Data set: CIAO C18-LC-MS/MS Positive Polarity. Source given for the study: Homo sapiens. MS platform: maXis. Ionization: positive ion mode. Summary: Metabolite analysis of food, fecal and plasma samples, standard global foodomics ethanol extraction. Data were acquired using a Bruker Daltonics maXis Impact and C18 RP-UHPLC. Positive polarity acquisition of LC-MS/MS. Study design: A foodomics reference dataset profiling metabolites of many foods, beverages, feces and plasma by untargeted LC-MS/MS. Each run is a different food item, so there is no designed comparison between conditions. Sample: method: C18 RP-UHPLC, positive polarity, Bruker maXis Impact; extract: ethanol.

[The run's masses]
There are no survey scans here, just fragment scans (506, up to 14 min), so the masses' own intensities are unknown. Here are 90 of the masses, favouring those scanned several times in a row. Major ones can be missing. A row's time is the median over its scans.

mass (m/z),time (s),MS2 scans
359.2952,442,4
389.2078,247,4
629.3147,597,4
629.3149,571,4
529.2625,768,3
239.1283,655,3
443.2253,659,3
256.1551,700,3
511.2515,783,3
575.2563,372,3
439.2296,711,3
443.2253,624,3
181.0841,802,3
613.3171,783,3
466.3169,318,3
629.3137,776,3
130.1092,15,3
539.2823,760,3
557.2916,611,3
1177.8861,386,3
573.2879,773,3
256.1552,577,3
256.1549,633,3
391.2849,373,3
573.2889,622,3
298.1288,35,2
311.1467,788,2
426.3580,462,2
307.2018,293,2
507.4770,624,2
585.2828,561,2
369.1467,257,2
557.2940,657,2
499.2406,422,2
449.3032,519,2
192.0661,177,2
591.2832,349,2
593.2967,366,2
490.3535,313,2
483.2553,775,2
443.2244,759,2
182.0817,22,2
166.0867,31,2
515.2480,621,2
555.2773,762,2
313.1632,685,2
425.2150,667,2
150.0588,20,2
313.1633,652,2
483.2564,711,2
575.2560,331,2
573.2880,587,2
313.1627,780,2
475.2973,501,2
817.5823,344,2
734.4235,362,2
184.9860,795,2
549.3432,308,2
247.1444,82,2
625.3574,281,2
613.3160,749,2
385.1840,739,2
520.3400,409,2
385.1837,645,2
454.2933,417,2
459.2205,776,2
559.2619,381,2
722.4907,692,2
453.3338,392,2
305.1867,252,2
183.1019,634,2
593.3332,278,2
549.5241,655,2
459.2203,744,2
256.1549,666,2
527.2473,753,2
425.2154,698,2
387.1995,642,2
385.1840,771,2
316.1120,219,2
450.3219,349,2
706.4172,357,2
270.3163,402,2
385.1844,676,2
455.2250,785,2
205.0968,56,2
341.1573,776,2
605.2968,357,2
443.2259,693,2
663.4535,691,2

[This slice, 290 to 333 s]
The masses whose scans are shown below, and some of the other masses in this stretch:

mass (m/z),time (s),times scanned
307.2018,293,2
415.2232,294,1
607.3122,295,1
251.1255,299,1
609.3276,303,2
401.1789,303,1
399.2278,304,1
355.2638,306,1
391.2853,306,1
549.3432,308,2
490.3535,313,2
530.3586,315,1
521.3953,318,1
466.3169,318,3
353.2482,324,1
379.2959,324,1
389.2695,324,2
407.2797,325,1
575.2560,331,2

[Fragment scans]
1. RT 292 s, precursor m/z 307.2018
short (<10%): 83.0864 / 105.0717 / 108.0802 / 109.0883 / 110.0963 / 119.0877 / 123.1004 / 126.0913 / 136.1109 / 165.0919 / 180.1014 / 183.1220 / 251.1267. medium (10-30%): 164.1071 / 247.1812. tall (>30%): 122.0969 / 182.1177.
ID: Tentative composition C17H27N2O3+. (p = 0.51).
Assigned peaks: m/z 83.0864 C6H11+ | m/z 122.0969 C8H12N+ | m/z 126.0913 C7H12NO+ | m/z 164.1071 C10H14NO+ | m/z 165.0919 C10H13O2+ | m/z 182.1177 C10H16NO2+ | m/z 247.1812 C15H23N2O+ loss of C2H4O2

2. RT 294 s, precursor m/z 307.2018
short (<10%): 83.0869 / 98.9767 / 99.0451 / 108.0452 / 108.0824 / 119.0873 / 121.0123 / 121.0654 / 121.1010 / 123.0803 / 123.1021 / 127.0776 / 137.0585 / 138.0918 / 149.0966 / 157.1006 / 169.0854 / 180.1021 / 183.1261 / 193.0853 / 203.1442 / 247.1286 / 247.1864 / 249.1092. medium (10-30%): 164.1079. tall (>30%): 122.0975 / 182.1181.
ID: Tentative composition C17H27N2O3+. (p = 0.51).
Assigned peaks: m/z 121.0654 C8H9O+ | m/z 122.0975 C8H12N+ | m/z 138.0918 C8H12NO+ | m/z 149.0966 C10H13O+ | m/z 164.1079 C10H14NO+ | m/z 180.1021 C10H14NO2+ | m/z 182.1181 C10H16NO2+ | m/z 203.1442 C14H19O+

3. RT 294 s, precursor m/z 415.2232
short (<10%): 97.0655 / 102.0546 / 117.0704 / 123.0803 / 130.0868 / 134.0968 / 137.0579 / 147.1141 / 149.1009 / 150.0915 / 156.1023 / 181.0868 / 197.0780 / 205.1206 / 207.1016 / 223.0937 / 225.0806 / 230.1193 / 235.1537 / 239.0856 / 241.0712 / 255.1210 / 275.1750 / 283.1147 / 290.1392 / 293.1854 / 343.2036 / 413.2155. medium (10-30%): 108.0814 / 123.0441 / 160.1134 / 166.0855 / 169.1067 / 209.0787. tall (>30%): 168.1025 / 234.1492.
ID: Ion C23H31N2O5+, likely [M+H]+ of C23H30N2O5; structure open. (p = 0.77).
Assigned peaks: m/z 97.0655 C6H9O+ | m/z 102.0546 C4H8NO2+ | m/z 108.0814 C7H10N+ | m/z 117.0704 C9H9+ | m/z 130.0868 C6H12NO2+ | m/z 134.0968 C9H12N+ | m/z 150.0915 C9H12NO+ | m/z 156.1023 C8H14NO2+ | m/z 160.1134 C11H14N+ | m/z 168.1025 C9H14NO2+ | m/z 207.1016 C12H15O3+ | m/z 234.1492 C14H20NO2+ | m/z 290.1392 C16H20NO4+ | m/z 293.1854 C16H25N2O3+ | m/z 343.2036 C20H27N2O3+ loss of C3H4O2
Candidates for C23H30N2O5 [M+H]+, with the chance of each: CCOC(=O)C(CCc1ccccc1)NC(C)C(=O)N1C(C(=O)O)CC2CC=CC21: 10% | CCOC(=O)C(CCc1ccccc1)NC(C)C(=O)N1C(C(=O)O)CC2C=CCC21 (in silico): 6% | CCOC(=O)C(CCc1ccccc1)NC1CC23CCCC2CC(C(=O)O)N3C1=O: 4% | CCOC(=O)C(CCc1ccccc1)NC(C)C(=O)N1C2C=CC(CC2)C1C(=O)O (in silico): 4% | none of these: 76%

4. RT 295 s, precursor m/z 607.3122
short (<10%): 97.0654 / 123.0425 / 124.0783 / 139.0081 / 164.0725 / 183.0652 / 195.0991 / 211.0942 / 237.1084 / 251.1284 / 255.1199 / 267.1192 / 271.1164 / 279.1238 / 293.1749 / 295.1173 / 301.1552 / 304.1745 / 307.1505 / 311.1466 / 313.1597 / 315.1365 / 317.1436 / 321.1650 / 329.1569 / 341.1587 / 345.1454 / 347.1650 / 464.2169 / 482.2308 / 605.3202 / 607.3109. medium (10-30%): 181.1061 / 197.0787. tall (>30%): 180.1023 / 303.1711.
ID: Ion C33H43N4O7+, likely [M+H]+ of C33H42N4O7; structure open. (p = 0.72). Likely class: Tetrapyrroles and derivatives.
Assigned peaks: m/z 97.0654 C6H9O+ | m/z 180.1023 C10H14NO2+ | m/z 183.0652 C9H11O4+ | m/z 211.0942 C6H15N2O6+ | m/z 303.1711 C17H23N2O3+ | m/z 313.1597 C23H21O+ | m/z 315.1365 C17H19N2O4+ | m/z 347.1650 C23H23O3+ | m/z 482.2308 C26H32N3O6+ | m/z 607.3109 C33H43N4O7+ (precursor)

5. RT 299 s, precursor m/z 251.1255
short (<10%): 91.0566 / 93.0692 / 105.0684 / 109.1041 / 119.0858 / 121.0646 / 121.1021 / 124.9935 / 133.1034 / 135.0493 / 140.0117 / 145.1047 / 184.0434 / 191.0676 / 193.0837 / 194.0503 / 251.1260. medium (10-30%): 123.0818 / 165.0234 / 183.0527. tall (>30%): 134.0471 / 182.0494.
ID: Tentative composition C12H20NaO4+. A better scan would help confirm this. Some main peaks are unassigned, so the spectrum may be mixed.

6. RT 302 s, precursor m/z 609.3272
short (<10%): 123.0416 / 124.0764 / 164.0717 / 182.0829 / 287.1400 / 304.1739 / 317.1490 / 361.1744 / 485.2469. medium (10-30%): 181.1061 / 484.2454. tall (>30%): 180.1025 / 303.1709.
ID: Ion C33H45N4O7+, likely [M+H]+ of C33H44N4O7; structure open. (p = 0.85). Likely class: Tetrapyrroles and derivatives.
Assigned peaks: m/z 124.0764 C7H10NO+ | m/z 164.0717 C9H10NO2+ | m/z 180.1025 C10H14NO2+ | m/z 287.1400 C16H19N2O3+ | m/z 303.1709 C17H23N2O3+ | m/z 317.1490 C17H21N2O4+ | m/z 484.2454 C26H34N3O6+

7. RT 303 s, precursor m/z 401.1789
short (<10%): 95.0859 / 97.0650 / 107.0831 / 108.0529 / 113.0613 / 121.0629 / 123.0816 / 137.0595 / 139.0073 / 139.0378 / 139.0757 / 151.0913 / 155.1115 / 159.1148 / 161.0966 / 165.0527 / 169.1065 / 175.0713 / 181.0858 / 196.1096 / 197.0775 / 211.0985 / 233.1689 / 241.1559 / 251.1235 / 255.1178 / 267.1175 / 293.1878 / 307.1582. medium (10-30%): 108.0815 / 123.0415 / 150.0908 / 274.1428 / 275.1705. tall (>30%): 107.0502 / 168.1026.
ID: Small ions: 108.0815 C7H10N+, 107.0502 C7H7O+, 95.0859 C7H11+.

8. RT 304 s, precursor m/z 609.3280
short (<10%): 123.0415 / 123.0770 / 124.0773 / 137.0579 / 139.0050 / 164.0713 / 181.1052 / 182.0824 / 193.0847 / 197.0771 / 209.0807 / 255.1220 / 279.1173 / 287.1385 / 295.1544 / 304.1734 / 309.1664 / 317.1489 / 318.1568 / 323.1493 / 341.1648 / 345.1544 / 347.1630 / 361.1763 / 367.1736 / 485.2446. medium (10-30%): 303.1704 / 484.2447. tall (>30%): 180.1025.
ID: Ion C33H45N4O7+, likely [M+H]+ of C33H44N4O7; structure open. (p = 0.84). Likely class: Tetrapyrroles and derivatives.
Assigned peaks: m/z 164.0713 C9H10NO2+ | m/z 180.1025 C10H14NO2+ | m/z 182.0824 C9H12NO3+ | m/z 287.1385 C16H19N2O3+ | m/z 303.1704 C17H23N2O3+ | m/z 484.2447 C26H34N3O6+

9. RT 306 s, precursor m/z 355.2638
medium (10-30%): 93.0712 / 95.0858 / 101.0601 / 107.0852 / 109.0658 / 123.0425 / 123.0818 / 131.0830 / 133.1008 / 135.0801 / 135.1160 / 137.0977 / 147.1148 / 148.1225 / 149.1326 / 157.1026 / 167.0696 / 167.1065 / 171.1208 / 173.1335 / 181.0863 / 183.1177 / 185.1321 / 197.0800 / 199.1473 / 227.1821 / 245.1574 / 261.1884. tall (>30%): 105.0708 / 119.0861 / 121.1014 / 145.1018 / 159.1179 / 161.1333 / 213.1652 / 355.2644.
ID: The ion is C24H35O2+. (p = 0.99). Likely class: Steroids and steroid derivatives.
Assigned peaks: m/z 95.0858 C7H11+ | m/z 101.0601 C5H9O2+ | m/z 105.0708 C8H9+ | m/z 107.0852 C8H11+ | m/z 109.0658 C7H9O+ | m/z 119.0861 C9H11+ | m/z 133.1008 C10H13+ | m/z 135.0801 C9H11O+ | m/z 145.1018 C11H13+ | m/z 149.1326 C11H17+ | m/z 157.1026 C12H13+ | m/z 159.1179 C12H15+ | m/z 161.1333 C12H17+ | m/z 167.1065 C10H15O2+ | m/z 173.1335 C13H17+ | m/z 183.1177 C14H15+ | m/z 213.1652 C16H21+ | m/z 355.2644 C24H35O2+ (precursor)

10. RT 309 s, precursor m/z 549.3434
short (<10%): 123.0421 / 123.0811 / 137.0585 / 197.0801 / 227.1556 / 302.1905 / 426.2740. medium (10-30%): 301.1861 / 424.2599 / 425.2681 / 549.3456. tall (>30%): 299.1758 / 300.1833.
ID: Ion C32H45N4O4+, likely [M+H]+ of C32H44N4O4; structure open. (p = 0.87). Likely class: Tetrapyrroles and derivatives. A better scan would help confirm this.
Assigned peaks: m/z 299.1758 C18H23N2O2+ | m/z 300.1833 C18H24N2O2+• | m/z 424.2599 C25H34N3O3+ | m/z 549.3456 C32H45N4O4+ (precursor)

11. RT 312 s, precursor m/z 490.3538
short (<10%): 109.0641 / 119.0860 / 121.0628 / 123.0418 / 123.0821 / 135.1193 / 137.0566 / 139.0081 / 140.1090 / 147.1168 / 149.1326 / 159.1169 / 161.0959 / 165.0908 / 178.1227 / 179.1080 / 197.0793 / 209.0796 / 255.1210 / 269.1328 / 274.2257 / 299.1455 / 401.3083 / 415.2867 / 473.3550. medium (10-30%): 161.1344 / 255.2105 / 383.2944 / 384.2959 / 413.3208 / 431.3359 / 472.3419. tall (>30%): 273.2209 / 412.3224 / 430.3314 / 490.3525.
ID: Ion C29H48NO5+, likely [M+H]+ of C29H47NO5; structure open. (p = 0.92). Likely class: Steroids and steroid derivatives.
Assigned peaks: m/z 161.0959 C11H13O+ | m/z 165.0908 C10H13O2+ | m/z 178.1227 C11H16NO+ | m/z 179.1080 C11H15O2+ | m/z 255.2105 C19H27+ | m/z 273.2209 C19H29O+ | m/z 383.2944 C26H39O2+ | m/z 412.3224 C27H42NO2+ loss of C2H6O3 | m/z 415.2867 C26H39O4+ loss of C3H9NO | m/z 430.3314 C27H44NO3+ loss of C2H4O2 | m/z 472.3419 C29H46NO4+ loss of H2O | m/z 490.3525 C29H48NO5+ (precursor)
Candidates for C29H47NO5 [M+H]+, with the chance of each: CC(=O)OC1CC(CO)CNC12OC1CC3C4CCC5CC(O)CCC5(C)C4CCC3(C)C1C2C (in silico): 15% | CC(=O)OC1CCC2(C)C(CCC3C2CCC2(C)C3CC3OC4(NCC(CO)CC4O)C(C)C32)C1 (in silico): 3% | none of these: 82%

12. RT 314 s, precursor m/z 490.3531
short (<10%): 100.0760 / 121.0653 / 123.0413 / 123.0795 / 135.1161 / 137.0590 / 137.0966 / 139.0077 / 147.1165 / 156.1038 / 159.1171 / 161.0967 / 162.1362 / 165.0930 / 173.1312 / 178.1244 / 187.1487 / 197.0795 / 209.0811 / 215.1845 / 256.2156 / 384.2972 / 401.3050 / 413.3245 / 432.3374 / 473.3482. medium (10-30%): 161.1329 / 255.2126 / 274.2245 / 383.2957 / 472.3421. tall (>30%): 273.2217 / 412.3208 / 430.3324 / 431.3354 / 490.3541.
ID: Ion C29H48NO5+, likely [M+H]+ of C29H47NO5; structure open. (p = 0.94). Likely class: Steroids and steroid derivatives.
Assigned peaks: m/z 121.0653 C8H9O+ | m/z 147.1165 C11H15+ | m/z 159.1171 C12H15+ | m/z 161.0967 C11H13O+ | m/z 161.1329 C12H17+ | m/z 255.2126 C19H27+ | m/z 273.2217 C19H29O+ | m/z 383.2957 C26H39O2+ | m/z 412.3208 C27H42NO2+ loss of C2H6O3 | m/z 430.3324 C27H44NO3+ loss of C2H4O2 | m/z 472.3421 C29H46NO4+ loss of H2O | m/z 490.3541 C29H48NO5+ (precursor)
Candidates for C29H47NO5 [M+H]+, with the chance of each: CC(=O)OC1CC(CO)CNC12OC1CC3C4CCC5CC(O)CCC5(C)C4CCC3(C)C1C2C (in silico): 15% | CC(=O)OC1CCC2(C)C(CCC3C2CCC2(C)C3CC3OC4(NCC(CO)CC4O)C(C)C32)C1 (in silico): 3% | none of these: 82%

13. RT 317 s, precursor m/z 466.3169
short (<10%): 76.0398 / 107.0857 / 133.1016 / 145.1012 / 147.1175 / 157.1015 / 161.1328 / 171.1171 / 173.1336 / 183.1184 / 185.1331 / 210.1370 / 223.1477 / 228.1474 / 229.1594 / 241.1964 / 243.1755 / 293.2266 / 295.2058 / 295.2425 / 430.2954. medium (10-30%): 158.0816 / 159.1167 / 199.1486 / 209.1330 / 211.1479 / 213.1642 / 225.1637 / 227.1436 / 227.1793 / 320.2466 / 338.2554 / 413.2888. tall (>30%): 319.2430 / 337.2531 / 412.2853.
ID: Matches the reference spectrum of glycocholic acid. Formula C26H43NO6, ion [M+H]+, structure CC(CCC(=O)NCC(=O)O)C1CCC2C3C(O)CC4CC(O)CCC4(C)C3CC(O)C12C. (Lipids and lipid-like molecules / Steroids and steroid derivatives).
Assigned peaks: m/z 107.0857 C8H11+ | m/z 133.1016 C10H13+ | m/z 145.1012 C11H13+ | m/z 147.1175 C11H15+ | m/z 157.1015 C12H13+ | m/z 158.0816 C7H12NO3+ (piece *C(C)CCC(=O)NCC(=O)O) | m/z 159.1167 C12H15+ | m/z 161.1328 C12H17+ | m/z 171.1171 C13H15+ | m/z 173.1336 C13H17+ | m/z 183.1184 C14H15+ | m/z 185.1331 C14H17+ | m/z 199.1486 C15H19+ | m/z 209.1330 C16H17+ | m/z 211.1479 C16H19+ | m/z 213.1642 C16H21+ | m/z 223.1477 C17H19+ | m/z 225.1637 C17H21+ | m/z 227.1436 C16H19O+ | m/z 227.1793 C17H23+ | m/z 229.1594 C16H21O+ | m/z 241.1964 C18H25+ | m/z 243.1755 C17H23O+ | m/z 319.2430 C24H31+ | m/z 337.2531 C24H33O+ | m/z 412.2853 C26H38NO3+ loss of 3 H2O

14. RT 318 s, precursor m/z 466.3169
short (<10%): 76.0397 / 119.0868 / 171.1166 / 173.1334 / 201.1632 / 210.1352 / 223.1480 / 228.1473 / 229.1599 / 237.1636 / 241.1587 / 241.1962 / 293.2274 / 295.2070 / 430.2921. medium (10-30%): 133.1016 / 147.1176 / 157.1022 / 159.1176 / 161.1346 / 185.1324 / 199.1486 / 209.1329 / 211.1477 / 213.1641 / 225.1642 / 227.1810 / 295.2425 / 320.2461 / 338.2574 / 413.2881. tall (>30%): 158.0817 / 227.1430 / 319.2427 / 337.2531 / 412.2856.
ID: [M+H]+, C26H43NO6, CC(CCC(=O)NCC(=O)O)C1CCC2C3C(O)CC4CC(O)CCC4(C)C3CC(O)C12C, glycocholic acid [level 2]. Belongs to Steroids and steroid derivatives.
Assigned peaks: m/z 119.0868 C9H11+ | m/z 133.1016 C10H13+ | m/z 147.1176 C11H15+ | m/z 157.1022 C12H13+ | m/z 158.0817 C7H12NO3+ (piece *C(C)CCC(=O)NCC(=O)O) | m/z 159.1176 C12H15+ | m/z 171.1166 C13H15+ | m/z 173.1334 C13H17+ | m/z 185.1324 C14H17+ | m/z 199.1486 C15H19+ | m/z 209.1329 C16H17+ | m/z 211.1477 C16H19+ | m/z 213.1641 C16H21+ | m/z 223.1480 C17H19+ | m/z 225.1642 C17H21+ | m/z 227.1430 C16H19O+ | m/z 227.1810 C17H23+ | m/z 229.1599 C16H21O+ | m/z 237.1636 C18H21+ | m/z 241.1587 C17H21O+ | m/z 241.1962 C18H25+ | m/z 319.2427 C24H31+ | m/z 337.2531 C24H33O+ | m/z 412.2856 C26H38NO3+ loss of 3 H2O

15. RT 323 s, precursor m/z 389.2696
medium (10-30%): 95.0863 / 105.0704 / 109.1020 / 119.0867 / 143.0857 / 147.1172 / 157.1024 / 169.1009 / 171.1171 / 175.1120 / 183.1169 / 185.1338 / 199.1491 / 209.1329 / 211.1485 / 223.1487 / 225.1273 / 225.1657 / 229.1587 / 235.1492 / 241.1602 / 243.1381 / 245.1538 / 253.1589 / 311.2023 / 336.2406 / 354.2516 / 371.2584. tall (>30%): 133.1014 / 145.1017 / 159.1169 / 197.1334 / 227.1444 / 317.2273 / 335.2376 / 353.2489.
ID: The ion is C24H37O4+. (p = 1.00). Likely class: Steroids and steroid derivatives.
Assigned peaks: m/z 95.0863 C7H11+ | m/z 105.0704 C8H9+ | m/z 109.1020 C8H13+ | m/z 119.0867 C9H11+ | m/z 133.1014 C10H13+ | m/z 143.0857 C11H11+ | m/z 145.1017 C11H13+ | m/z 147.1172 C11H15+ | m/z 157.1024 C12H13+ | m/z 159.1169 C12H15+ | m/z 169.1009 C13H13+ | m/z 171.1171 C13H15+ | m/z 175.1120 C12H15O+ | m/z 183.1169 C14H15+ | m/z 185.1338 C14H17+ | m/z 197.1334 C15H17+ | m/z 199.1491 C15H19+ | m/z 209.1329 C16H17+ | m/z 211.1485 C16H19+ | m/z 227.1444 C16H19O+ | m/z 229.1587 C16H21O+ | m/z 241.1602 C17H21O+ | m/z 243.1381 C16H19O2+ | m/z 245.1538 C16H21O2+ | m/z 311.2023 C21H27O2+ | m/z 317.2273 C24H29+ | m/z 335.2376 C24H31O+ loss of 3 H2O | m/z 353.2489 C24H33O2+ loss of 2 H2O | m/z 371.2584 C24H35O3+ loss of H2O

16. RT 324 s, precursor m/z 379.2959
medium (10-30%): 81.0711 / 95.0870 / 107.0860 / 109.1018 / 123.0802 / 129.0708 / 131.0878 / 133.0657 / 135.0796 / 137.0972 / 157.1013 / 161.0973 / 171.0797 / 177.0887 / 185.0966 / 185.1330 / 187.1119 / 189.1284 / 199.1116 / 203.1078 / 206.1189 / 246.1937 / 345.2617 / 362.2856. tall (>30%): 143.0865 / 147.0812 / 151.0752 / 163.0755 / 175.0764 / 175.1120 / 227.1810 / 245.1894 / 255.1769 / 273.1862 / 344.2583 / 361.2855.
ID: Tentative composition C22H39N2O3+. (p = 0.54).
Assigned peaks: m/z 81.0711 C6H9+ | m/z 107.0860 C8H11+ | m/z 109.1018 C8H13+ | m/z 129.0708 C10H9+ | m/z 133.0657 C9H9O+ | m/z 137.0972 C9H13O+ | m/z 143.0865 C11H11+ | m/z 147.0812 C10H11O+ | m/z 151.0752 C9H11O2+ | m/z 157.1013 C12H13+ | m/z 161.0973 C11H13O+ | m/z 163.0755 C10H11O2+ | m/z 175.0764 C11H11O2+ | m/z 175.1120 C12H15O+ | m/z 185.0966 C13H13O+ | m/z 185.1330 C14H17+ | m/z 187.1119 C13H15O+ | m/z 189.1284 C13H17O+ | m/z 199.1116 C14H15O+ | m/z 203.1078 C13H15O2+ | m/z 206.1189 C12H16NO2+ | m/z 344.2583 C22H34NO2+ loss of H2O + NH3 | m/z 361.2855 C22H37N2O2+ loss of H2O

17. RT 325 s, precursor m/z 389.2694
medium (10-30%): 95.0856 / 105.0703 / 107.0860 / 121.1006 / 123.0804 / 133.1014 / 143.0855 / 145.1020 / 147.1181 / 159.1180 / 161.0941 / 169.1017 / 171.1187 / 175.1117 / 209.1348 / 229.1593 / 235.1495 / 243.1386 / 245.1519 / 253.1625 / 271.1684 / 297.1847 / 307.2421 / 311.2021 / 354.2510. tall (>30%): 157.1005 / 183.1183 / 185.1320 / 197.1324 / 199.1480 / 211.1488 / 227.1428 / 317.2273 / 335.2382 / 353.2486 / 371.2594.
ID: The ion is C24H37O4+. (p = 1.00). Likely class: Steroids and steroid derivatives.
Assigned peaks: m/z 95.0856 C7H11+ | m/z 105.0703 C8H9+ | m/z 107.0860 C8H11+ | m/z 133.1014 C10H13+ | m/z 143.0855 C11H11+ | m/z 145.1020 C11H13+ | m/z 147.1181 C11H15+ | m/z 159.1180 C12H15+ | m/z 169.1017 C13H13+ | m/z 175.1117 C12H15O+ | m/z 183.1183 C14H15+ | m/z 197.1324 C15H17+ | m/z 199.1480 C15H19+ | m/z 211.1488 C16H19+ | m/z 227.1428 C16H19O+ | m/z 229.1593 C16H21O+ | m/z 243.1386 C16H19O2+ | m/z 307.2421 C23H31+ | m/z 311.2021 C21H27O2+ | m/z 317.2273 C24H29+ | m/z 335.2382 C24H31O+ loss of 3 H2O | m/z 353.2486 C24H33O2+ loss of 2 H2O | m/z 371.2594 C24H35O3+ loss of H2O

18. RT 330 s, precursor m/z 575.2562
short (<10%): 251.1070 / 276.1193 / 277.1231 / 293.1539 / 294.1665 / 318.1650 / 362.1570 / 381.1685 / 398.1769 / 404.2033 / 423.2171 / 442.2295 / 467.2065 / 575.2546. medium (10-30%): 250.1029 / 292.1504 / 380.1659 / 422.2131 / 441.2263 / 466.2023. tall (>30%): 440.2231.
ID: [M+H]+ of C33H35FN2O6. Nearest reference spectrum para-Hydroxyatorvastatin, CC(C)c1c(C(=O)Nc2ccc(O)cc2)c(-c2ccccc2)c(-c2ccc(F)cc2)n1CCC(O)CC(O)CC(=O)O; the fit is partial, so an isomer is as likely. Alternative with the same formula: ortho-Hydroxyatorvastatin (CC(C)c1c(C(=O)Nc2ccccc2O)c(-c2ccccc2)c(-c2ccc(F)cc2)n1CCC(O)CC(O)CC(=O)O).
Assigned peaks: m/z 250.1029 C17H13FN+ | m/z 276.1193 C19H15FN+ | m/z 292.1504 C20H19FN+ | m/z 294.1665 C20H21FN+ | m/z 575.2546 C33H36FN2O6+ (precursor)

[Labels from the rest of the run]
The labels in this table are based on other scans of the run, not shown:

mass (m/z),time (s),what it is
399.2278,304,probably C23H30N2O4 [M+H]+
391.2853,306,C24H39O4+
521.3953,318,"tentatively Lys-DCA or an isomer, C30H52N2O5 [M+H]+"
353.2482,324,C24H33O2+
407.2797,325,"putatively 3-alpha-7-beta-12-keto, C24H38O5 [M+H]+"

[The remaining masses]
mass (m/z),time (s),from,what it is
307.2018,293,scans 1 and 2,tentatively C17H27N2O3+
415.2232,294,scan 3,probably C23H30N2O5 [M+H]+
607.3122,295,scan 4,probably C33H42N4O7 [M+H]+
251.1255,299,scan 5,tentatively C12H20NaO4+ (the spectrum may be mixed)
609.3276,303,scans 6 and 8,probably C33H44N4O7 [M+H]+
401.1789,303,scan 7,unknown
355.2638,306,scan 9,C24H35O2+
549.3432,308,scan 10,probably C32H44N4O4 [M+H]+
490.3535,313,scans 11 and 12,probably C29H47NO5 [M+H]+
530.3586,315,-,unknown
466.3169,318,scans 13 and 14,"putatively glycocholic acid, C26H43NO6 [M+H]+"
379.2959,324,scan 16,tentatively C22H39N2O3+
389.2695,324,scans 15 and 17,C24H37O4+
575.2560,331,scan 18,"tentatively para-Hydroxyatorvastatin or an isomer, C33H35FN2O6 [M+H]+"